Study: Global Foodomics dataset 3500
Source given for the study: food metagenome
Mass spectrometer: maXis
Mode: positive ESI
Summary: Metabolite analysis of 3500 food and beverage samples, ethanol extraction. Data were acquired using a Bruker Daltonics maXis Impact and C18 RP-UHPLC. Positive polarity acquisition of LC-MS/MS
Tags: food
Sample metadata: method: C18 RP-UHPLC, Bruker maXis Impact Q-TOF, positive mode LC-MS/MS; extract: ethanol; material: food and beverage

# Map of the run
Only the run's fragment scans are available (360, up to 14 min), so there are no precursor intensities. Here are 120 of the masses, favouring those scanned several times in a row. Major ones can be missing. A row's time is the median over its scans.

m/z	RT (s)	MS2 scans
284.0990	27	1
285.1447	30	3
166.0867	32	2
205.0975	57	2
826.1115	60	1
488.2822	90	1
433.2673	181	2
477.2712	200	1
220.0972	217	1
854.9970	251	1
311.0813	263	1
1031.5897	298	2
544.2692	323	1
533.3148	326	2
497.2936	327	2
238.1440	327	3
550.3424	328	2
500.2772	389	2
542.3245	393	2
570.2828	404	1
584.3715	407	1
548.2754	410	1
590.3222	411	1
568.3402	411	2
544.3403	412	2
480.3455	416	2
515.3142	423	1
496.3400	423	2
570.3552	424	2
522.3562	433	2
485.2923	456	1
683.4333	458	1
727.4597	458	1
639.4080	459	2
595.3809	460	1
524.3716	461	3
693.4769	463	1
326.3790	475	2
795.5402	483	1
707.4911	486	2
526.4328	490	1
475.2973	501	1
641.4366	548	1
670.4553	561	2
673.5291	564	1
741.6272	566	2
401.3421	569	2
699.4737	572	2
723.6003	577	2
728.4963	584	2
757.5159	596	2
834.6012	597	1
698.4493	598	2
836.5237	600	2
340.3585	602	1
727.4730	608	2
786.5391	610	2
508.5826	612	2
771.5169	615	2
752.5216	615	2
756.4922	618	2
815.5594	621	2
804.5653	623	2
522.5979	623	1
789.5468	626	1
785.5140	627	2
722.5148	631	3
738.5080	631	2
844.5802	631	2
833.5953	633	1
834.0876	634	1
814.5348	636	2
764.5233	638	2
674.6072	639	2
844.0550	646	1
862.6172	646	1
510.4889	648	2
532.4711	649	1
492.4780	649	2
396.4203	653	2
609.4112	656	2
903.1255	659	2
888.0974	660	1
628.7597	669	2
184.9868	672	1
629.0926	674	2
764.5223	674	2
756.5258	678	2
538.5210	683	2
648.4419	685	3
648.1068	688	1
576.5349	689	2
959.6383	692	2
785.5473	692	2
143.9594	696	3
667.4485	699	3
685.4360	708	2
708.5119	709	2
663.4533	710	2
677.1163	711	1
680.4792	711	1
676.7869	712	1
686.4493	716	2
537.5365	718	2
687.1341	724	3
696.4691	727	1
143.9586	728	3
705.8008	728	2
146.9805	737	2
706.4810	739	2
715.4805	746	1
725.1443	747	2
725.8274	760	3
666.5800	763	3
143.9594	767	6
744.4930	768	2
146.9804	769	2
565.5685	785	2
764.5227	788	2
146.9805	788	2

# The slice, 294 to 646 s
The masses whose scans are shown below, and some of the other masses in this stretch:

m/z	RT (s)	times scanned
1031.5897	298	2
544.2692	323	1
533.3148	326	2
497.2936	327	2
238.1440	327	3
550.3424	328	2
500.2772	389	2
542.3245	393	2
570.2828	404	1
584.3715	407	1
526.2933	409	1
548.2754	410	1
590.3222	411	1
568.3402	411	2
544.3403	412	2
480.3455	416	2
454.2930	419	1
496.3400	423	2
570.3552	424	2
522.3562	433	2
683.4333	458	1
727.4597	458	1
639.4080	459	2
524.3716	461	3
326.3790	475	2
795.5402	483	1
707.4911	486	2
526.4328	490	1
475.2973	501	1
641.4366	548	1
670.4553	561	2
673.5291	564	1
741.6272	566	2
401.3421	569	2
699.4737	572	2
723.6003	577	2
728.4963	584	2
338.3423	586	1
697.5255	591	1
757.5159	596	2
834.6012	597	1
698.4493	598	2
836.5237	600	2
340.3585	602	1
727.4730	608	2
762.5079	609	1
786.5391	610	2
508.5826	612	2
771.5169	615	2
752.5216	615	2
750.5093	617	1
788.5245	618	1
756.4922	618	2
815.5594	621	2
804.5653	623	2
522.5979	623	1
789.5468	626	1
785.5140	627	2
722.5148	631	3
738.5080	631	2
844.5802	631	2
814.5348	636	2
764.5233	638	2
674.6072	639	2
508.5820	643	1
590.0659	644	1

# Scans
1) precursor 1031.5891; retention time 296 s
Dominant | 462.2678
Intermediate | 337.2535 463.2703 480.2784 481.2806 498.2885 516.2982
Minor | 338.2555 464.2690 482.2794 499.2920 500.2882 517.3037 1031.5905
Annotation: Composition C52H91N2O14S2+; not identified further. Likely class: Steroids and steroid derivatives.
Peak assignments: m/z 462.2678 C26H40NO4S+ | m/z 464.2690 C22H42NO7S+ | m/z 1031.5905 precursor

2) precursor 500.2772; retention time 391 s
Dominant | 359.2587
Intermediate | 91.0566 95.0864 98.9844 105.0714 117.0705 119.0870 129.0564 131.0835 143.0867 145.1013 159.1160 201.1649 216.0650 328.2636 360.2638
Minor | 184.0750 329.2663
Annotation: Composition C25H43NO7P+; not identified further. Likely class: Glycerophospholipids.
Peak assignments: m/z 95.0864 C7H11+ | m/z 98.9844 H4O4P+ | m/z 117.0705 C9H9+ | m/z 143.0867 C11H11+ | m/z 145.1013 C11H13+ | m/z 201.1649 C15H21+ | m/z 328.2636 C22H34NO+ | m/z 359.2587 C23H35O3+

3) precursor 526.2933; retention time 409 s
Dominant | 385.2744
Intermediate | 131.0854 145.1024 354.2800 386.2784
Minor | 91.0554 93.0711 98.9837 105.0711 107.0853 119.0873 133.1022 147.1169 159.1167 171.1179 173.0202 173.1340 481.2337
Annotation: Composition C27H45NO7P+; not identified further. Likely class: Glycerophospholipids.
Peak assignments: m/z 91.0554 C7H7+ | m/z 93.0711 C7H9+ | m/z 98.9837 H4O4P+ | m/z 105.0711 C8H9+ | m/z 107.0853 C8H11+ | m/z 131.0854 C10H11+ | m/z 133.1022 C10H13+ | m/z 145.1024 C11H13+ | m/z 147.1169 C11H15+ | m/z 159.1167 C12H15+ | m/z 171.1179 C13H15+ | m/z 173.1340 C13H17+ | m/z 354.2800 C24H36NO+ | m/z 385.2744 C25H37O3+

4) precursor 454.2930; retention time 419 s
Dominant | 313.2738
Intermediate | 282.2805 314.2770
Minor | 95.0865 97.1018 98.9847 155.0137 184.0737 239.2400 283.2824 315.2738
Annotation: Composition C21H45NO7P+; not identified further. Likely class: Glycerophospholipids.
Peak assignments: m/z 282.2805 C18H36NO+ | m/z 313.2738 C19H37O3+

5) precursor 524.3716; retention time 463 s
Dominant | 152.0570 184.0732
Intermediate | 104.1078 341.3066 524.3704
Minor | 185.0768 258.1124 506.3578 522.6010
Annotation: Fragments are those of a lysophosphatidylcholine. Mass fits LPC 18:0, C26H54NO7P, as [M+H]+. Branching and the place of the chain on the backbone are not determined.
Peak assignments: m/z 104.1078 C5H14NO+ | m/z 341.3066 C21H41O3+ | m/z 524.3704 precursor

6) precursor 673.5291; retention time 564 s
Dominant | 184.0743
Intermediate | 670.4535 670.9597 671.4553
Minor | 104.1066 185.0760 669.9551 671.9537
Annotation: Lipid: SM 32:2;O2 (C37H73N2O6P, [M+H]+).

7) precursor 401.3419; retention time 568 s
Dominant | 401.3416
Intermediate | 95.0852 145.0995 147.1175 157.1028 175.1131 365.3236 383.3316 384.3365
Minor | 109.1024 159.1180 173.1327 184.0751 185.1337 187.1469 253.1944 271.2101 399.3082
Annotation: Composition C27H45O2+; not identified further. Likely class: Steroids and steroid derivatives.
Peak assignments: m/z 95.0852 C7H11+ | m/z 109.1024 C8H13+ | m/z 147.1175 C11H15+ | m/z 159.1180 C12H15+ | m/z 173.1327 C13H17+ | m/z 175.1131 C12H15O+ | m/z 185.1337 C14H17+ | m/z 383.3316 C27H43O+ (H2O lost) | m/z 401.3416 precursor
Structure candidates for C27H44O2 [M+H]+, most likely first: alfacalcidol, C=C1C(=CC=C2CCCC3(C)C2CCC3C(C)CCCC(C)C)CC(O)CC1O (0.27) | 7-Oxocholesterol, CC(C)CCCC(C)C1CCC2C3C(=O)C=C4CC(O)CCC4(C)C3CCC12C (0.20) | 7-Dehydrocholesterol 5,6-oxide, CC(C)CCCC(C)C1CCC2C3=CC4OC45CC(O)CCC5(C)C3CCC21C (0.07) | none of these (0.46)

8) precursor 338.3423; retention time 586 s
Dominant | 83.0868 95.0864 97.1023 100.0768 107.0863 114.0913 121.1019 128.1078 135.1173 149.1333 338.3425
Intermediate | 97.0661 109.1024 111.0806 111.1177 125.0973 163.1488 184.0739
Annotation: Low-mass fragments fit 135.1173 C10H15+, 128.1078 C7H14NO+, 121.1019 C9H13+, 111.1177 C8H15+, 111.0806 C7H11O+, 107.0863 C8H11+, 95.0864 C7H11+. Formula: undetermined. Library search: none.

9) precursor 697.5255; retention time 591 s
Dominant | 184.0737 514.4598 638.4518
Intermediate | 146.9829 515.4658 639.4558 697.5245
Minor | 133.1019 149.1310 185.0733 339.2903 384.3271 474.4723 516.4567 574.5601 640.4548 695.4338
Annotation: Ion C37H75N2NaO6P+, likely [M+Na]+ of C37H75N2O6P; structure open. Likely class: Sphingolipids.
Peak assignments: m/z 133.1019 C10H13+ | m/z 146.9829 C2H5NaO4P+ | m/z 514.4598 C32H61NNaO2+ | m/z 638.4518 C34H66NNaO6P+ (C3H9N lost) | m/z 697.5245 precursor

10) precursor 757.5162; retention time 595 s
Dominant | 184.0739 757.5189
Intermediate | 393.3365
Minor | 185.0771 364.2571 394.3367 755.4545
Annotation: Ranked ion formulas (unconfirmed): C47H69N2O6+ 0.09. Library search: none.

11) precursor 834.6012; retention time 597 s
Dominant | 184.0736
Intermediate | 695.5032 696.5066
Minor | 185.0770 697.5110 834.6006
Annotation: Lipid: PC 40:6 (C48H84NO8P, [M+H]+). Sum composition; the individual chains are not resolved.
Peak assignments: m/z 695.5032 C40H72O7P+ | m/z 834.6006 precursor

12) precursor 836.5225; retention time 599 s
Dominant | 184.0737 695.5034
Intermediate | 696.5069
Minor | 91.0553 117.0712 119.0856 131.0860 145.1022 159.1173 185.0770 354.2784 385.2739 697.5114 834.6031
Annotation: Ion formula probably C49H75NO8P+. Likely class: Glycerophospholipids.
Peak assignments: m/z 131.0860 C10H11+ | m/z 354.2784 C17H41NO4P+

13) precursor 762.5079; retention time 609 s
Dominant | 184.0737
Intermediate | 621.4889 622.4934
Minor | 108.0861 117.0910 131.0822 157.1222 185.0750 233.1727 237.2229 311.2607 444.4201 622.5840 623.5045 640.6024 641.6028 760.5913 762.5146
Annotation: Composition C43H73NO8P+; not identified further. Likely class: Glycerophospholipids.
Peak assignments: m/z 621.4889 C41H65O4+

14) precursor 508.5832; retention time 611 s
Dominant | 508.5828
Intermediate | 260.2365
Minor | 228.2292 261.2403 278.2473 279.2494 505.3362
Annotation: Ion formula probably C35H74N+. A better scan would help confirm this.

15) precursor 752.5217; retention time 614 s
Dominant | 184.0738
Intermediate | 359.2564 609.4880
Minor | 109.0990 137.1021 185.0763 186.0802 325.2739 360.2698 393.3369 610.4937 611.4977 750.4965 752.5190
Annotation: Fragments are those of a phosphatidylcholine. Mass fits PC 34:5, C42H74NO8P, as [M+H]+. Sum composition; the individual chains are not resolved.
Peak assignments: m/z 325.2739 C20H37O3+ | m/z 393.3369 C25H45O3+ | m/z 752.5190 precursor

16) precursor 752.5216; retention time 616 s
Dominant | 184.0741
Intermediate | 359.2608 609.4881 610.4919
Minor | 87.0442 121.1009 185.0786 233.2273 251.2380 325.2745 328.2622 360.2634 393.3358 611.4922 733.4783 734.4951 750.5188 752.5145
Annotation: Fragments are those of a phosphatidylcholine. Mass fits PC 34:5, C42H74NO8P, as [M+H]+.
Peak assignments: m/z 121.1009 C9H13+ | m/z 325.2745 C20H37O3+ | m/z 359.2608 C23H35O3+

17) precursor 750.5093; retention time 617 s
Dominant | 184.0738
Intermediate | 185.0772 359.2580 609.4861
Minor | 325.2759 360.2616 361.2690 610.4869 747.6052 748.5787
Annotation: Composition C42H73NO8P+; not identified further. Likely class: Glycerophospholipids.
Peak assignments: m/z 359.2580 C23H35O3+

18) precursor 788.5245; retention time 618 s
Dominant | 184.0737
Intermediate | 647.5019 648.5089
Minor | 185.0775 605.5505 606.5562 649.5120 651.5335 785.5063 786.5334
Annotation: Composition C45H75NO8P+; not identified further. Likely class: Glycerophospholipids.

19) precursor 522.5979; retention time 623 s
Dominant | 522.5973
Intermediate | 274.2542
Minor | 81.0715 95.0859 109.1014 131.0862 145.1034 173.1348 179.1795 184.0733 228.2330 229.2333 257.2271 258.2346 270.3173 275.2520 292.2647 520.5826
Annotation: Ion formula probably C36H76N+.

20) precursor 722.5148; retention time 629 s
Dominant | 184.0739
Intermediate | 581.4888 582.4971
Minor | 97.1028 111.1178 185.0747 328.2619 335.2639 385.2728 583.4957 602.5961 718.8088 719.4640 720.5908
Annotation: Composition C41H73NO7P+; not identified further. Likely class: Glycerophospholipids.
Peak assignments: m/z 385.2728 C18H42O6P+

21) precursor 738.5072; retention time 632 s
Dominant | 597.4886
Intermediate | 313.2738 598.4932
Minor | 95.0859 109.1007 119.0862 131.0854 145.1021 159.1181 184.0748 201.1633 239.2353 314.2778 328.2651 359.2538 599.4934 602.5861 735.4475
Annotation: Composition C41H73NO8P+; not identified further.

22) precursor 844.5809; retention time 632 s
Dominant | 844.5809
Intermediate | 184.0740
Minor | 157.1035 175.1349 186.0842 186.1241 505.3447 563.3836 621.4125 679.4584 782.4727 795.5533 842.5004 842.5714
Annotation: Ion formula probably C47H84NNaO8P+. Another ion of the same compound would help confirm this.

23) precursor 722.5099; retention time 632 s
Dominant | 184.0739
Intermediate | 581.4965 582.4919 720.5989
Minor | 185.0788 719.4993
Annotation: Composition C41H73NO7P+; not identified further. Likely class: Glycerophospholipids.
Peak assignments: m/z 581.4965 C39H65O3+ | m/z 582.4919 C38H64NO3+

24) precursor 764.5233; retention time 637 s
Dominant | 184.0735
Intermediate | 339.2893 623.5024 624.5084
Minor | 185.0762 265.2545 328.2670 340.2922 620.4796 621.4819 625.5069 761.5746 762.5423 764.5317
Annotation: Composition C43H75NO8P+; not identified further. Likely class: Glycerophospholipids.
Peak assignments: m/z 339.2893 C21H39O3+ | m/z 764.5317 precursor

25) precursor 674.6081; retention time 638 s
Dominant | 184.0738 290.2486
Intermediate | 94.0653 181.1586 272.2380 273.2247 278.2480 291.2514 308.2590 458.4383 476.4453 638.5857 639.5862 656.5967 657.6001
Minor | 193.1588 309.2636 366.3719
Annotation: Low-mass fragments fit 94.0653 C6H8N+. Formula: undetermined. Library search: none.

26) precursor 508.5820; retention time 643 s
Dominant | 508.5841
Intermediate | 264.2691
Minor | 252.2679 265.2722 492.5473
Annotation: Ion formula probably C35H74N+.

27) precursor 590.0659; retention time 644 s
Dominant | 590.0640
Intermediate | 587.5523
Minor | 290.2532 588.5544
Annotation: Reads as inorganic or metal-containing ion. A better scan would help confirm this.

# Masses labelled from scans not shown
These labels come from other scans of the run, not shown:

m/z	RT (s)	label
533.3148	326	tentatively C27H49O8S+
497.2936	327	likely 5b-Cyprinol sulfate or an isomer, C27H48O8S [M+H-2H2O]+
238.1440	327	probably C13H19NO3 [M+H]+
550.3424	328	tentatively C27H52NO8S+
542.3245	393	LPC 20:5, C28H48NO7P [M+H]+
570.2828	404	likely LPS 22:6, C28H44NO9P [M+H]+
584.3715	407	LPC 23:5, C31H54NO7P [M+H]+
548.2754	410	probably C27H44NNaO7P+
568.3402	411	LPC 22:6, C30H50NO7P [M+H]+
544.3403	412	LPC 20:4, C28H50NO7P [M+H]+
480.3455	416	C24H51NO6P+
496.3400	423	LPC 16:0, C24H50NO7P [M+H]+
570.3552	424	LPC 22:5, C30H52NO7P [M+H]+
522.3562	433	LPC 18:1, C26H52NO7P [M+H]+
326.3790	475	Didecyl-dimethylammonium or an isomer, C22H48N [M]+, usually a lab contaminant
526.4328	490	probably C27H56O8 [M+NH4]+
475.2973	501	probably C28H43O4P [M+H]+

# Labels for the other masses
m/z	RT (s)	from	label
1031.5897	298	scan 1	C52H91N2O14S2+
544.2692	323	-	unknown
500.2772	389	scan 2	C25H43NO7P+
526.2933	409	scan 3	C27H45NO7P+
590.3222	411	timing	probably [M+Na]+ of the molecule that gives 568.3402 (LPC 22:6)
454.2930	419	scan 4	C21H45NO7P+
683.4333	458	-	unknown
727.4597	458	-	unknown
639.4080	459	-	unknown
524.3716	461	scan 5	LPC 18:0, C26H54NO7P [M+H]+
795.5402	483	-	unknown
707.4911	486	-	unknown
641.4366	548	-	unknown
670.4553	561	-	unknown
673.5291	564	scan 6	SM 32:2;O2, C37H73N2O6P [M+H]+
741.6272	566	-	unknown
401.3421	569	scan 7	C27H45O2+
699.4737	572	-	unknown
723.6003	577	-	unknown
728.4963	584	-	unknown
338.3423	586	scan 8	unknown
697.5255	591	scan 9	probably C37H75N2O6P [M+Na]+
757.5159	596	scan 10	unknown
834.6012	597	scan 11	PC 40:6, C48H84NO8P [M+H]+
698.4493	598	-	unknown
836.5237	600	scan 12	tentatively C49H75NO8P+
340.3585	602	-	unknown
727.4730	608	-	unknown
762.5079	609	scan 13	C43H73NO8P+
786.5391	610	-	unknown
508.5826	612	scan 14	tentatively C35H74N+
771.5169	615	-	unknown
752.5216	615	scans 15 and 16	PC 34:5, C42H74NO8P [M+H]+
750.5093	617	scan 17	C42H73NO8P+
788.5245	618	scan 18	C45H75NO8P+
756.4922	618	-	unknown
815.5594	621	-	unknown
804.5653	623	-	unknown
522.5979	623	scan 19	tentatively C36H76N+
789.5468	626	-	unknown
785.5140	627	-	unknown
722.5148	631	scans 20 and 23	C41H73NO7P+
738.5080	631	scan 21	probably C41H73NO8P+
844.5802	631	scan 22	tentatively C47H84NNaO8P+
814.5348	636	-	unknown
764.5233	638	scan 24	C43H75NO8P+
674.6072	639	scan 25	unknown
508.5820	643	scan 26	tentatively C35H74N+
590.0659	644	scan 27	probably an inorganic or metal-containing ion

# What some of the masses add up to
- At 411 s, 2 masses probably come from one molecule, LPC 22:6 (C30H50NO7P): 568.3402 [M+H]+ and 590.3222 [M+Na]+.